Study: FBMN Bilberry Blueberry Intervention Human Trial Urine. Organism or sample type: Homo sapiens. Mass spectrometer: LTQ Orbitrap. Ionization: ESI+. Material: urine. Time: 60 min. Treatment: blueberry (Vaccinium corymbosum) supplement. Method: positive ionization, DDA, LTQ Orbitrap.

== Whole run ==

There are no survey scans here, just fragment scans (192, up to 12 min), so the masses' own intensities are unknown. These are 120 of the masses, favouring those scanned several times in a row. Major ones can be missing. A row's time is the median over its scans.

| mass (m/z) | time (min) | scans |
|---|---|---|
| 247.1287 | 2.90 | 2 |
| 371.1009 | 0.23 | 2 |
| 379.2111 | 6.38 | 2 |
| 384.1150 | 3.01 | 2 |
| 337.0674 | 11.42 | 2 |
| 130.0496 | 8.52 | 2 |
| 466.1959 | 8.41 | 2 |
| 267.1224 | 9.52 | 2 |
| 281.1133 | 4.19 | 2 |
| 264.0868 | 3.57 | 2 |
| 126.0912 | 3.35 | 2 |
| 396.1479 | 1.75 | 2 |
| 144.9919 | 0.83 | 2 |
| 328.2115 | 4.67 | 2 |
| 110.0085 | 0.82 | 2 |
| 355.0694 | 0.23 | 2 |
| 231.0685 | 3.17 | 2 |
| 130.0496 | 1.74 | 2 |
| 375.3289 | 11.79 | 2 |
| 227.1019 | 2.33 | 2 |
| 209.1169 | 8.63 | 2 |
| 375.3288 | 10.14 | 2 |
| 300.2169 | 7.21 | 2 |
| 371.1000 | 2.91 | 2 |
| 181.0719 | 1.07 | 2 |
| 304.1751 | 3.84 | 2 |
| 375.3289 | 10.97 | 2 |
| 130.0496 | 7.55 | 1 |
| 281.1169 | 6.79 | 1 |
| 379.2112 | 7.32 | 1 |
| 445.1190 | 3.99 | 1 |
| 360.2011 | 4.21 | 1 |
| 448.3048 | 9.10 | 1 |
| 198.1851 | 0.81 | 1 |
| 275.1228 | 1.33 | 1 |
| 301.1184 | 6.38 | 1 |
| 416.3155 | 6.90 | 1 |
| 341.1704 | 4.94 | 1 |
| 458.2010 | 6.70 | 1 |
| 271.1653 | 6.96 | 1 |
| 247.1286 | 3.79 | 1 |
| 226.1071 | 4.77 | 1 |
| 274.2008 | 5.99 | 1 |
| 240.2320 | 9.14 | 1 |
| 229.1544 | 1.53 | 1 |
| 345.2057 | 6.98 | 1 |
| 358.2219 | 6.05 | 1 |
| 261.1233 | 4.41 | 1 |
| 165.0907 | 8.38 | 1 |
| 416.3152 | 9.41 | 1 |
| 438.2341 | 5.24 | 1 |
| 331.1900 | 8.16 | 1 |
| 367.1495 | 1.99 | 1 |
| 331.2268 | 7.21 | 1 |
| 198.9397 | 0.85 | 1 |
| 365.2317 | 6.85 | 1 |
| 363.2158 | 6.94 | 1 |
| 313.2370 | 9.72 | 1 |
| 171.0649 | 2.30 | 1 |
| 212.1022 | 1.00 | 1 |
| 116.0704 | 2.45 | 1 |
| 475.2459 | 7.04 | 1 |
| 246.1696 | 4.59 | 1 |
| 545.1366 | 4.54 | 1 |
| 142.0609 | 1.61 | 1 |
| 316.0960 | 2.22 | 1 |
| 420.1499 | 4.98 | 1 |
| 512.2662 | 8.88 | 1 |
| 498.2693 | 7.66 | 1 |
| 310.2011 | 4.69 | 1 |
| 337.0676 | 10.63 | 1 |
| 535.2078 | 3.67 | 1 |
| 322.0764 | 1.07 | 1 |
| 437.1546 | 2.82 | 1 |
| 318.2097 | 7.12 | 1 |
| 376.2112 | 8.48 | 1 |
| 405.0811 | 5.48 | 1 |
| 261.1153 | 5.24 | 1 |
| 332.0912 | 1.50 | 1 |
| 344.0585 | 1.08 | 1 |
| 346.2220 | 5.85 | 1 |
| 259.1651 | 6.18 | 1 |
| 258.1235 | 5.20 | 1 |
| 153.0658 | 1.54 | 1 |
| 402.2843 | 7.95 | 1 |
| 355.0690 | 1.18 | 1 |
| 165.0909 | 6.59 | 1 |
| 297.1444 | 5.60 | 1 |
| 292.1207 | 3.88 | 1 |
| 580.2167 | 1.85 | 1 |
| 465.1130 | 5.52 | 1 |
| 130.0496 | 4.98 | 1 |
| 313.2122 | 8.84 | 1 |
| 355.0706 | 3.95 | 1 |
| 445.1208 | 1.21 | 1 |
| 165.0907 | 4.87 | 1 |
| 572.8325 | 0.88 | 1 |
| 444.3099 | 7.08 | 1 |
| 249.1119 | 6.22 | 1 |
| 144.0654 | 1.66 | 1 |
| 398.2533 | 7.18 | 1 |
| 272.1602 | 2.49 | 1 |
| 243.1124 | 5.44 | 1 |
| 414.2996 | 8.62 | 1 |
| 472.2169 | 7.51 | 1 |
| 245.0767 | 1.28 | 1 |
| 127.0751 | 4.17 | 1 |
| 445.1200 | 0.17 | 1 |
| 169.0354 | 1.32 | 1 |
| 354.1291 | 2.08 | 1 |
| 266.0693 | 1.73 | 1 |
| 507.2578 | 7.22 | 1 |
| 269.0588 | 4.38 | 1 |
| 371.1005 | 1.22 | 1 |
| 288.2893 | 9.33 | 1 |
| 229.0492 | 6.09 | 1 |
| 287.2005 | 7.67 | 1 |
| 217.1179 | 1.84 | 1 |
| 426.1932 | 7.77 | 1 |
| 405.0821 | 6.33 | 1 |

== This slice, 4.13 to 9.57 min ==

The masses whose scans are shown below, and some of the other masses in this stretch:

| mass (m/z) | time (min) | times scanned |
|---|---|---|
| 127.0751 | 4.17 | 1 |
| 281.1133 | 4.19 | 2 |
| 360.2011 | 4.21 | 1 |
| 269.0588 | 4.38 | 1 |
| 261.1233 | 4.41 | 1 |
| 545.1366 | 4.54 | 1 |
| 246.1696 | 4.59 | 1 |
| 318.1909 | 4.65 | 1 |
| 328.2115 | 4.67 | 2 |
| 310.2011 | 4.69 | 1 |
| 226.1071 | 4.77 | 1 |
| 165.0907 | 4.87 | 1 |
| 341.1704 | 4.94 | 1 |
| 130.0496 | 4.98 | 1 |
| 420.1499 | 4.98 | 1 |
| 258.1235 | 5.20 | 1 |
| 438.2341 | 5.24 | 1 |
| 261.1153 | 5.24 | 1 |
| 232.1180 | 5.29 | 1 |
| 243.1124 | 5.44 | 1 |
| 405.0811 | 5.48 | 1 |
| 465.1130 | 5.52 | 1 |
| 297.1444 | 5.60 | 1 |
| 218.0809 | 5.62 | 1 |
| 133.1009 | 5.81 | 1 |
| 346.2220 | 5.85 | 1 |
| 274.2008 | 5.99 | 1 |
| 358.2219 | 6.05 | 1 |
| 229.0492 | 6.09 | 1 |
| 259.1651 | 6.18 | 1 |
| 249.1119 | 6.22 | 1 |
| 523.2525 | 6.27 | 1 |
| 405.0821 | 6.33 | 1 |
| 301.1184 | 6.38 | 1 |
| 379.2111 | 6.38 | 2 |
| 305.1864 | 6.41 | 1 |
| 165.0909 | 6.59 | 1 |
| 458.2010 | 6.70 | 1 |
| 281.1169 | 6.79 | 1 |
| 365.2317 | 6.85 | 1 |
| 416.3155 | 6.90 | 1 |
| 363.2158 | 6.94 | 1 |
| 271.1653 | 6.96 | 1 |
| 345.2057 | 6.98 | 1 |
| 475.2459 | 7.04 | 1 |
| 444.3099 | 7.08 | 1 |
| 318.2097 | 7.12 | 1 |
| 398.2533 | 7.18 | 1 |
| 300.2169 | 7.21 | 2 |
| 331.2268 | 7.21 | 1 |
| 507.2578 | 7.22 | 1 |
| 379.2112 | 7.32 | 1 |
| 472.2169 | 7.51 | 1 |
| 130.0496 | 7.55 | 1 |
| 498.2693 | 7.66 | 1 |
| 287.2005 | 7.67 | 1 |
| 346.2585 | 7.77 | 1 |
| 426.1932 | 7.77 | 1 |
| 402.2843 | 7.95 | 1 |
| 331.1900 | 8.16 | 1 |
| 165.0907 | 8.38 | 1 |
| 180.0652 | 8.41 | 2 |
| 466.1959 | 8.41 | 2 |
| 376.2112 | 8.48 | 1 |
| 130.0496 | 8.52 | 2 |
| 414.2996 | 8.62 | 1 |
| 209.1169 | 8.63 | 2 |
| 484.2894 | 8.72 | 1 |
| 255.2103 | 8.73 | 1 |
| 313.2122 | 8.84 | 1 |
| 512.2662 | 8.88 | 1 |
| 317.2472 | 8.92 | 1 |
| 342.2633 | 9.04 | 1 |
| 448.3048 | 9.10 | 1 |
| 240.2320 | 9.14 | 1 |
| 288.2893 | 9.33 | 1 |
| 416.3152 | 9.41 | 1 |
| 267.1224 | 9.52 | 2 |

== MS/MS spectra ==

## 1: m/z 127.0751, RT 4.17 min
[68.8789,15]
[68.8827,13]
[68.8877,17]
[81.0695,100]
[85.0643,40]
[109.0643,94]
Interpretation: Ion C7H11O2+, likely [M+H]+ of C7H10O2; structure open. (p = 0.93).
Structure candidates for C7H10O2 [M+H]+, most likely first:
  CC1CC(C)C(=O)C1=O: 0.30
  1-Cyclohexene-1-carboxylic acid, O=C(O)C1=CCCCC1: 0.11
  3,4-Dimethyl-1,2-cyclopentanedione, CC1CC(=O)C(=O)C1C: 0.05
  3-Methyl-1,2-cyclohexanedione, CC1CCCC(=O)C1=O: 0.05
  3,3-dimethylcyclopentane-1,2-dione, CC1(C)CCC(=O)C1=O: 0.03
  something else: 0.46

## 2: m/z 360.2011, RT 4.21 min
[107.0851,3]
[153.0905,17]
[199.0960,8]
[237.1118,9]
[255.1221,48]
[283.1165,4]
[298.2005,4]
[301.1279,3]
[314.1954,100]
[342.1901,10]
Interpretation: Assigned ions: 314.1954 C16H28NO5+, 255.1221 C13H19O5+, 153.0905 C9H13O2+. Ion C17H30NO7+, likely [M+H]+ of C17H29NO7; structure open. (p = 0.71)

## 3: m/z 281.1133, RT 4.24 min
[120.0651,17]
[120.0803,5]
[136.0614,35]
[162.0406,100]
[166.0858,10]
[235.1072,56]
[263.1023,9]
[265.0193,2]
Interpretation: Ion formula probably C13H17N2O5+.

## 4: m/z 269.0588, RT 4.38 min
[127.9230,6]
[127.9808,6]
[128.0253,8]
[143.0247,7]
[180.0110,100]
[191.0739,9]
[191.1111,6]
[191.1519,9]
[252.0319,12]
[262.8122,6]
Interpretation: Fragments: 252.0319 C11H10NO4S+, 180.0110 C8H6NO2S+. Ion C11H13N2O4S+, likely [M+H]+ of C11H12N2O4S; structure open. (p = 0.82)

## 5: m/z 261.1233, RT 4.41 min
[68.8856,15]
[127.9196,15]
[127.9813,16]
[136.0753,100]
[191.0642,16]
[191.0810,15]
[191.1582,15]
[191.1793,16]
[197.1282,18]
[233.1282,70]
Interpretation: Ion C14H17N2O3+, likely [M+H]+ of C14H16N2O3; structure open.

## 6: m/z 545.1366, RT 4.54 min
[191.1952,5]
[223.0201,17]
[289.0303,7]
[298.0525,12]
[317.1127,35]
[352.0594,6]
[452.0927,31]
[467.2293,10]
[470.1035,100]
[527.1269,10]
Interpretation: Ion C21H29N4O9S2+, likely [M+H]+ of C21H28N4O9S2; structure open. (p = 0.84).
Structure candidates for C21H28N4O9S2 [M+H]+, most likely first:
  NC(CSSCC(NC(=O)CCC(NC(=O)Cc1ccccc1)C(=O)O)C(=O)NCC(=O)O)C(=O)O (in silico): 0.17
  something else: 0.83

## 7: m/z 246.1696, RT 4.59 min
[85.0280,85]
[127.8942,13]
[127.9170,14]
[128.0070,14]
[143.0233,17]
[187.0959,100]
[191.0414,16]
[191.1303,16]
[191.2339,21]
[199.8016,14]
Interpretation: Assigned ions: 187.0959 C9H15O4+, 85.0280 C4H5O2+. Composition C12H24NO4+; not identified further. (p = 0.98)

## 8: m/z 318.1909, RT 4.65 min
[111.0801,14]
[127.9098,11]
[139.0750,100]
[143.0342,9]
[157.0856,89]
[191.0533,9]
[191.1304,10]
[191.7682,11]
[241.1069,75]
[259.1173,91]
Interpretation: Peaks explained: 259.1173 C12H19O6+, 157.0856 C8H13O3+, 139.0750 C8H11O2+. Composition C15H28NO6+; not identified further. (p = 1.00)

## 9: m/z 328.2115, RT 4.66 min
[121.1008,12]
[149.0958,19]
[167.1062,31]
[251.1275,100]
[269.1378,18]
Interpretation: Composition C17H30NO5+; not identified further. (p = 1.00)

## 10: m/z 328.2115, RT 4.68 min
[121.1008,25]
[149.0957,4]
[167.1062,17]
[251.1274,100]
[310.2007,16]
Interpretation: Composition C17H30NO5+; not identified further. This ion alone may not settle the call. (p = 0.95)

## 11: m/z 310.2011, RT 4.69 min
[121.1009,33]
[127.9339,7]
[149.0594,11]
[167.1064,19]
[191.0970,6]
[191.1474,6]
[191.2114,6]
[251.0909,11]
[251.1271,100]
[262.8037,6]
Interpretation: Peaks explained: 251.1271 C14H19O4+, 167.1064 C10H15O2+, 121.1009 C9H13+. Composition C17H28NO4+; not identified further. (p = 0.97)

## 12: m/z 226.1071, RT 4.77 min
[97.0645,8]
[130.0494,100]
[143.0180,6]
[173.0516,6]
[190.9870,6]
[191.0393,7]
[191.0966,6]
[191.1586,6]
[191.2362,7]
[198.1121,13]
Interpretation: Composition C11H16NO4+; not identified further. (p = 0.98)

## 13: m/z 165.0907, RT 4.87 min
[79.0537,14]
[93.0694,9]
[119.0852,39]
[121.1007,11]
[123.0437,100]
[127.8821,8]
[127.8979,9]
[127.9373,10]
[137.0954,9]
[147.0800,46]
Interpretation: Fragments: 147.0800 C10H11O+, 123.0437 C7H7O2+, 119.0852 C9H11+, 79.0537 C6H7+. Ion C10H13O2+, likely [M+H]+ of C10H12O2; structure open. (p = 0.82)

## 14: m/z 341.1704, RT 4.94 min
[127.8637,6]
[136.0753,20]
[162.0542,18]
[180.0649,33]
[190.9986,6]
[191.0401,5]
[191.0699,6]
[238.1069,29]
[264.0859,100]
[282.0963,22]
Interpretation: Assigned ions: 282.0963 C13H16NO6+, 264.0859 C13H14NO5+, 238.1069 C12H16NO4+, 180.0649 C9H10NO3+, 162.0542 C9H8NO2+, 136.0753 C8H10NO+. Ion C16H25N2O6+, likely [M+H]+ of C16H24N2O6; structure open. (p = 0.78)

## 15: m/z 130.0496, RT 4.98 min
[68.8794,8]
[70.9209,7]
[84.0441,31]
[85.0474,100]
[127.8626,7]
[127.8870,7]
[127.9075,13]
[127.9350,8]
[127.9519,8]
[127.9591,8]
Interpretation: Ion C5H8NO3+, likely [M+H]+ of C5H7NO3; structure open. Some main peaks are unassigned, so the spectrum may be mixed.

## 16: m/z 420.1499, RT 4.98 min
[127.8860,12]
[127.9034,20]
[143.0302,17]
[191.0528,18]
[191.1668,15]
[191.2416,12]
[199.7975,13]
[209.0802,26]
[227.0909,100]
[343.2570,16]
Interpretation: Ion C17H26NO11+, likely [M+NH4]+ of C17H22O11; structure open. Some main peaks are unassigned, so the spectrum may be mixed.

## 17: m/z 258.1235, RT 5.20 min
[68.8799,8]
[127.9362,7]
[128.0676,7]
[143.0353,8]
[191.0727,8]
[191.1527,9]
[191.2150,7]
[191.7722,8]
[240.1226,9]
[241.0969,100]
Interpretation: Ion C14H16N3O2+, likely [M+H]+ of C14H15N3O2; structure open. (p = 0.84)

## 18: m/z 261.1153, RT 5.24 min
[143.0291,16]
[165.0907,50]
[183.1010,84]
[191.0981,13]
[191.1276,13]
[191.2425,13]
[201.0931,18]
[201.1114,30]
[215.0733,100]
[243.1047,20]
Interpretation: Ranked ion formulas (unconfirmed): C12H21O4S+ 0.82. Top candidate: [M+H]+ of C12H20O4S. If C12H21O4S+: assigned product ions: 215.0733 C10H15O3S+, 183.1010 C10H15O3+, 165.0907 C10H13O2+. Losses from the precursor: H2O to 243.1047, C2H6O to 215.0733, C2H4O2 to 201.0931.

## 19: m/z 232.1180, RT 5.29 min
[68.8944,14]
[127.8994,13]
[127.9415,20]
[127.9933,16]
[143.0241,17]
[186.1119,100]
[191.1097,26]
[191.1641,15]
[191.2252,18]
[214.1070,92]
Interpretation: Assigned product ions: 214.1070 C10H16NO4+, 186.1119 C9H16NO3+. Ion C10H18NO5+, likely [M+H]+ of C10H17NO5; structure open. Some main peaks are unassigned, so the spectrum may be mixed.

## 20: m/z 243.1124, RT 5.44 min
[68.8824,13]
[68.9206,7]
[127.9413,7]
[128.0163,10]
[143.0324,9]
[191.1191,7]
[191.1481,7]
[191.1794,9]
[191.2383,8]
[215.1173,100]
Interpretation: Ion C14H15N2O2+, likely [M+H]+ of C14H14N2O2; structure open. (p = 0.79)

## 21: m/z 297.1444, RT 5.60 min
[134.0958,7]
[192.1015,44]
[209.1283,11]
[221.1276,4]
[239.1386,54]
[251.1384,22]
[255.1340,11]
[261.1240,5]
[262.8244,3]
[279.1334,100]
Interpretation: Ion C14H21N2O5+, likely [M+H]+ of C14H20N2O5; structure open. (p = 0.91) Likely class: Carboxylic acids and derivatives.

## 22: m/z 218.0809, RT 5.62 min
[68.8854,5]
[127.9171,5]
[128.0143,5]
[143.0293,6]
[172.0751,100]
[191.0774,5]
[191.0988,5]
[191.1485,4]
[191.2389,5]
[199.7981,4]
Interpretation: Ion C12H12NO3+, likely [M+H]+ of C12H11NO3; structure open. This scan alone may not settle the call. (p = 0.87)

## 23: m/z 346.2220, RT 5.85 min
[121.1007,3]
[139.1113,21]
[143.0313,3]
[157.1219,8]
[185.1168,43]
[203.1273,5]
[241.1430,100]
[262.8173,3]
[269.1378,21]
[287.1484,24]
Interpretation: Ion C17H32NO6+, likely [M+NH4]+ of C17H28O6; structure open. (p = 0.92)

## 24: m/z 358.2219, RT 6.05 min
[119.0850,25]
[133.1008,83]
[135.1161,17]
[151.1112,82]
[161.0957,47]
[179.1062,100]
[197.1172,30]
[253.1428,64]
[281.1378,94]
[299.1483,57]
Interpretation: Composition C18H32NO6+; not identified further. (p = 0.99)

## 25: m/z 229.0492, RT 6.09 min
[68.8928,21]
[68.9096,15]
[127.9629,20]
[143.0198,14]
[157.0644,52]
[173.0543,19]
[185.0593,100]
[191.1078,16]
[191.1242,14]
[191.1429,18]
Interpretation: Tentatively Urolithin, O=c1oc2cc(O)ccc2c2ccc(O)cc12 (C13H8O4, [M+H]+). (p = 0.53).
Structure candidates for C13H8O4 [M+H]+, most likely first:
  Urolithin, O=c1oc2cc(O)ccc2c2ccc(O)cc12: 0.53
  benzo[g][1]benzofuran-2-yl hydrogen carbonate, O=C(O)Oc1cc2ccc3ccccc3c2o1: 0.07
  something else: 0.40

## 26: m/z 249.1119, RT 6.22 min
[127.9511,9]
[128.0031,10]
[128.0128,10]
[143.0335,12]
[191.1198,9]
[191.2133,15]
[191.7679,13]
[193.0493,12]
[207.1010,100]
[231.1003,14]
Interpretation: Composition C14H17O4+; not identified further. (p = 0.98).
Structure candidates for C14H16O4 [M+H]+, most likely first:
  Antrocamphin B, COc1cc(OC)c(OC)c(C)c1C#CC(C)=O: 0.08
  Sorbicillinol, CC=CC=CC(=O)C1=CC(C)(O)C(=O)C(C)=C1O: 0.03
  something else: 0.89

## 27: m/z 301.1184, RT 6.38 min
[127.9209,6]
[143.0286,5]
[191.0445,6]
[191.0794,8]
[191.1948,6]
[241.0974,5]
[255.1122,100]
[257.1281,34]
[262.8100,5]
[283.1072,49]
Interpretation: Ion C16H17N2O4+, likely [M+H]+ of C16H16N2O4; structure open. (p = 0.79)

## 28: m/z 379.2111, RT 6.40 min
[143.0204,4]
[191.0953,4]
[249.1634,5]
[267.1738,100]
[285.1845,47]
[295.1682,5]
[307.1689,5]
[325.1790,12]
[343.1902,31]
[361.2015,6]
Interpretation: Ion C21H31O6+, likely [M+H]+ of C21H30O6; structure open. (p = 0.97). Likely class: Steroids and steroid derivatives.
Structure candidates for C21H30O6 [M+H]+, most likely first:
  6-beta-Hydroxycortisol, CC12CCC(=O)C=C1C(O)CC1C2C(O)CC2(C)C1CCC2(O)C(=O)CO: 0.24
  18-hydroxycortisol, CC12CCC(=O)C=C1CCC1C2C(O)CC2(CO)C1CCC2(O)C(=O)CO: 0.17
  CC12C=CC(=O)CC1(O)CCC1C2C(O)CC2(C)C1CCC2(O)C(=O)CO: 0.08
  CC12CCC(=O)C=C1CC(O)C1C2C(O)CC2(C)C1CCC2(O)C(=O)CO: 0.07
  CC12CCC(=O)C=C1CCC1C2C(O)CC2(C)C1CCC2(O)C(=O)C(O)O: 0.05
  something else: 0.39

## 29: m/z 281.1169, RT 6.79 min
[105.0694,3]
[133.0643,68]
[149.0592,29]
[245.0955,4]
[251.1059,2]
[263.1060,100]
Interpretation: Composition C18H17O3+; not identified further. (p = 0.98)

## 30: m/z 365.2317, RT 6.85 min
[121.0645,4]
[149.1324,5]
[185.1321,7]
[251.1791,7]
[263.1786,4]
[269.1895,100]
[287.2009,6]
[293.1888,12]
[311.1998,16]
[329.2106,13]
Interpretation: Peaks explained: 311.1998 C21H27O2+, 269.1895 C19H25O+. Composition C21H33O5+; not identified further. (p = 1.00) Likely class: Steroids and steroid derivatives.

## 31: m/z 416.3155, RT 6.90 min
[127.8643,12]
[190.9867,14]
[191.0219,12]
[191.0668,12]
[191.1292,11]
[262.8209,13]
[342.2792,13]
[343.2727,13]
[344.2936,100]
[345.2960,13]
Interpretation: Peaks explained: 344.2936 C23H38NO+, 342.2792 C23H36NO+. Composition C26H42NO3+; not identified further. (p = 0.98)

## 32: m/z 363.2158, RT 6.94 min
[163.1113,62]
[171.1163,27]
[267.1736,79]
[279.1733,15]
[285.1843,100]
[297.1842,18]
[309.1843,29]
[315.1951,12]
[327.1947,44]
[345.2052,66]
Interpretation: Composition C21H31O5+; not identified further. (p = 1.00)

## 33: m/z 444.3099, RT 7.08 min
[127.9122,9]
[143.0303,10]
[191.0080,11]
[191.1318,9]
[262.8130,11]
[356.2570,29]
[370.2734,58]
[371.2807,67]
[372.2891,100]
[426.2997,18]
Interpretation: Composition C27H42NO4+; not identified further. (p = 0.99)

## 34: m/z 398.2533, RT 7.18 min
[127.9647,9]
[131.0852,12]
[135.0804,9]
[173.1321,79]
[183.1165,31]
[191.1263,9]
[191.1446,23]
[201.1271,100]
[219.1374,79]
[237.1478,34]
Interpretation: Assigned product ions: 219.1374 C14H19O2+, 201.1271 C14H17O+. Composition C21H36NO6+; not identified further. (p = 0.98) Likely class: Fatty Acyls.

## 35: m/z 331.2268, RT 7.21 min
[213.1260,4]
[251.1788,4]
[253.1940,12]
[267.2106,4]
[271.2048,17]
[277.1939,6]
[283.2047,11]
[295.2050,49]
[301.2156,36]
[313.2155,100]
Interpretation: Composition C21H31O3+; not identified further. (p = 1.00)

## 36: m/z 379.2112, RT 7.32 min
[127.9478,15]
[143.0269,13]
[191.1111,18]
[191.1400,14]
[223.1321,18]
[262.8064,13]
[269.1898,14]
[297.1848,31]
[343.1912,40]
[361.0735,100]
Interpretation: Ion C21H31O6+, likely [M+H]+ of C21H30O6; structure open. Some main peaks are unassigned, so the spectrum may be mixed.

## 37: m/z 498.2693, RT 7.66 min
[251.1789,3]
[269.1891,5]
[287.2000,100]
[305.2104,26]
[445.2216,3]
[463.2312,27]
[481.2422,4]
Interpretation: Ion C25H40NO9+, likely [M+NH4]+ of C25H36O9; structure open. (p = 0.98).
Structure candidates for C25H36O9 [M+NH4]+, most likely first:
  11-Oxo-androsterone glucuronide, CC12CC(=O)C3C(CCC4CC(OC5OC(C(=O)O)C(O)C(O)C5O)CCC43C)C1CCC2=O: 0.31
  something else: 0.69

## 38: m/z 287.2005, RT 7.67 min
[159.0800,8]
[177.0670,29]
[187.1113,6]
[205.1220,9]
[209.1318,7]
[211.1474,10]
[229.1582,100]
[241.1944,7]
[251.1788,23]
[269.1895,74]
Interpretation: Composition C19H27O2+; not identified further. May be an in-source fragment. (p = 1.00)

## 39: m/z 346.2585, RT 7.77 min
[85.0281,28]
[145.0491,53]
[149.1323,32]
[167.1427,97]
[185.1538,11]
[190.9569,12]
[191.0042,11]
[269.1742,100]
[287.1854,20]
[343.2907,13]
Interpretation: Composition C18H36NO5+; not identified further. (p = 0.93)

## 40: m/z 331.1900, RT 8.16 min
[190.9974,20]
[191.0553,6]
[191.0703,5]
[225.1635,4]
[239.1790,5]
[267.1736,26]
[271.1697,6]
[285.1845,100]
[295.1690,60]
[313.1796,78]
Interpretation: Ion C20H27O4+, likely [M+H]+ of C20H26O4; structure open. (p = 0.83)

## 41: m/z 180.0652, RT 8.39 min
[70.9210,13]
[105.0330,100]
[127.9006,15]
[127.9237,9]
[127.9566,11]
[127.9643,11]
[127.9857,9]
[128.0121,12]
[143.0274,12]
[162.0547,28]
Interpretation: Ion C9H10NO3+, likely [M+H]+ of C9H9NO3; structure open. (p = 0.96).
Structure candidates for C9H9NO3 [M+H]+, most likely first:
  Hippuric acid, O=C(O)CNC(=O)c1ccccc1: 0.43
  something else: 0.57

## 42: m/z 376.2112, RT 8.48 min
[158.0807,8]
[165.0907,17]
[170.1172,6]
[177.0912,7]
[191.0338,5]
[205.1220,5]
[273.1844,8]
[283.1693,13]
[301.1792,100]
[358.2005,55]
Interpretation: Ion C21H30NO5+, likely [M+H]+ of C21H29NO5; structure open. (p = 0.73)

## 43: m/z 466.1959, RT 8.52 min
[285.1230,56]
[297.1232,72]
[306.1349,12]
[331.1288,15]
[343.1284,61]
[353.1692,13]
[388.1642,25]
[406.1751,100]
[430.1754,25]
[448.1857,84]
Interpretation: Fragments: 448.1857 C25H26N3O5+, 406.1751 C23H24N3O4+, 388.1642 C23H22N3O3+, 343.1284 C18H19N2O5+, 297.1232 C17H17N2O3+, 285.1230 C16H17N2O3+. Ion C25H28N3O6+, likely [M+H]+ of C25H27N3O6; structure open. (p = 0.93).
Structure candidates for C25H27N3O6 [M+H]+, most likely first:
  Uroerythrin, C=CC1=C(C)C(=O)N=C1C=c1[nH]c(=Cc2[nH]c(O)c(C)c2CCC(=O)O)c(CCC(=O)O)c1C: 0.25
  C=CC1=C(C)C(=Cc2[nH]c(C=C3NC(=O)C(C)=C3CCC(=O)O)c(CCC(=O)O)c2C)NC1=O: 0.23
  something else: 0.52

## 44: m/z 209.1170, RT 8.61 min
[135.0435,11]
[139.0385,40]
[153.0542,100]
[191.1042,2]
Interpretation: Composition C12H17O3+; not identified further. (p = 1.00)

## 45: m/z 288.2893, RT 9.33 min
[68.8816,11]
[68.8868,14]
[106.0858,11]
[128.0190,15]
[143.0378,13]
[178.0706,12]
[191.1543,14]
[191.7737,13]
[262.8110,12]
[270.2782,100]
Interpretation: Composition C17H38NO2+; not identified further.

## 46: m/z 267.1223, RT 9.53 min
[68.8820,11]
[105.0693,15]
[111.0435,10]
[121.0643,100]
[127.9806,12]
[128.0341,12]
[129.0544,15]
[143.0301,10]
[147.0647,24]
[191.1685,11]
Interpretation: Composition C14H19O5+; not identified further. (p = 0.97)

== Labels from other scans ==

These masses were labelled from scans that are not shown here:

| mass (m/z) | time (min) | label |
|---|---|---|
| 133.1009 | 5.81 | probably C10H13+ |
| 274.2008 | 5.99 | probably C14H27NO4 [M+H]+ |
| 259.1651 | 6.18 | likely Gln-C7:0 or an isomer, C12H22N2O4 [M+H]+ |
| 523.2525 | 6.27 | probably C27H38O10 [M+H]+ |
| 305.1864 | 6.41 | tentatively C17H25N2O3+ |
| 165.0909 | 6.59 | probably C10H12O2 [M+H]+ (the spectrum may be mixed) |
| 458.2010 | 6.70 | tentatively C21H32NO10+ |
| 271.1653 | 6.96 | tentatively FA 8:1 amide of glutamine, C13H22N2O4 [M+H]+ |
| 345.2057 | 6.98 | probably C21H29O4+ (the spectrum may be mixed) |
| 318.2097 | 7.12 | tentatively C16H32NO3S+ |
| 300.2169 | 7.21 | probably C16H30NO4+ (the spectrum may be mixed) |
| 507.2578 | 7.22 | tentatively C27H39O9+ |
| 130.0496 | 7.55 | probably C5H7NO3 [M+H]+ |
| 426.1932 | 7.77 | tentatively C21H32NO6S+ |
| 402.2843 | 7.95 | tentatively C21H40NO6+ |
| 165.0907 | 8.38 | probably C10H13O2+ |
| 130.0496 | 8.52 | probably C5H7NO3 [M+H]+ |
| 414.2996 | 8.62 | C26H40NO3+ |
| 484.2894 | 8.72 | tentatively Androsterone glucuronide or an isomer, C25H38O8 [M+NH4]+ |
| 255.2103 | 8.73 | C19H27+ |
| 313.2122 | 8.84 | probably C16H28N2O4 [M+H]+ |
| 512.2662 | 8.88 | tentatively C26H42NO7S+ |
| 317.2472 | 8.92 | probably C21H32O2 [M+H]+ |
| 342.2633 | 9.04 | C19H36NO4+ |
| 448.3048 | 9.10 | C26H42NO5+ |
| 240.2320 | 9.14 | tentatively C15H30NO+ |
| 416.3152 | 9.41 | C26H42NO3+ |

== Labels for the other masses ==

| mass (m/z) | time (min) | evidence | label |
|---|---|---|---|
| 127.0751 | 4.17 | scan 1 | probably C7H10O2 [M+H]+ |
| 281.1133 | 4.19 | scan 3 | tentatively C13H17N2O5+ |
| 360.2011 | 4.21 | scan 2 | probably C17H29NO7 [M+H]+ |
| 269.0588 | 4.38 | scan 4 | probably C11H12N2O4S [M+H]+ |
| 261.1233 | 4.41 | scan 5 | probably C14H16N2O3 [M+H]+ |
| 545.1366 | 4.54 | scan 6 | probably C21H28N4O9S2 [M+H]+ |
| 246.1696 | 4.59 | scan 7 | C12H24NO4+ |
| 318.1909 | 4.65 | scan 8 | C15H28NO6+ |
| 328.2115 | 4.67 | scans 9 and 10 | C17H30NO5+ |
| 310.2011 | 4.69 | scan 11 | C17H28NO4+ |
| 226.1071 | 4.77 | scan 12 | C11H16NO4+ |
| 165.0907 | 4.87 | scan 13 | probably C10H12O2 [M+H]+ |
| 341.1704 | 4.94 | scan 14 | probably C16H24N2O6 [M+H]+ |
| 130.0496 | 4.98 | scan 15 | probably C5H7NO3 [M+H]+ (the spectrum may be mixed) |
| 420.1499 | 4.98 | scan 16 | probably C17H22O11 [M+NH4]+ (the spectrum may be mixed) |
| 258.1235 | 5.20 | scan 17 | probably C14H15N3O2 [M+H]+ |
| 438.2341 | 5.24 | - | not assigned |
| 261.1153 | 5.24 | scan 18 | not assigned |
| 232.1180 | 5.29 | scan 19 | probably C10H17NO5 [M+H]+ (the spectrum may be mixed) |
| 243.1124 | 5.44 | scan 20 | probably C14H14N2O2 [M+H]+ |
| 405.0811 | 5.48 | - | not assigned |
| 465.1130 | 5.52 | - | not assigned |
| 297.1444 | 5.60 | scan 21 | probably C14H20N2O5 [M+H]+ |
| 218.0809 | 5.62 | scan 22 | probably C12H11NO3 [M+H]+ |
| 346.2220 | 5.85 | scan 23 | probably C17H28O6 [M+NH4]+ |
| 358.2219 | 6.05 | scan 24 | C18H32NO6+ |
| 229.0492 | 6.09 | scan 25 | tentatively Urolithin, C13H8O4 [M+H]+ |
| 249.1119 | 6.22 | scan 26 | C14H17O4+ |
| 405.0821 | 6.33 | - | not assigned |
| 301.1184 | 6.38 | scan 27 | probably C16H16N2O4 [M+H]+ |
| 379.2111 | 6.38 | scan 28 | probably C21H30O6 [M+H]+ |
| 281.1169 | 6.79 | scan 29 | C18H17O3+ |
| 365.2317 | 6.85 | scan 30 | C21H33O5+ |
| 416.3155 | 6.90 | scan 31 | C26H42NO3+ |
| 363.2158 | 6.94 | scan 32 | C21H31O5+ |
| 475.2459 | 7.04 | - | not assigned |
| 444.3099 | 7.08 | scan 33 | C27H42NO4+ |
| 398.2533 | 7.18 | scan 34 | C21H36NO6+ |
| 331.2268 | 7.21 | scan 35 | C21H31O3+ |
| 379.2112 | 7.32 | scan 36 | probably C21H30O6 [M+H]+ (the spectrum may be mixed) |
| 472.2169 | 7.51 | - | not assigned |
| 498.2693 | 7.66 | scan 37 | probably C25H36O9 [M+NH4]+ |
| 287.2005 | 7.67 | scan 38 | C19H27O2+ |
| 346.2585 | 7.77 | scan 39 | C18H36NO5+ |
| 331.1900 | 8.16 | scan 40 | probably C20H26O4 [M+H]+ |
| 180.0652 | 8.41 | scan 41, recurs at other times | probably C9H9NO3 [M+H]+ (perhaps background, or a peak's tail) |
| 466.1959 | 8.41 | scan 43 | probably C25H27N3O6 [M+H]+ |
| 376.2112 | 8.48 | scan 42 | probably C21H29NO5 [M+H]+ |
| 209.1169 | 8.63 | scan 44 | C12H17O3+ |
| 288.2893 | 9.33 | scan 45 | probably C17H38NO2+ |
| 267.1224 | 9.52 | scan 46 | C14H19O5+ |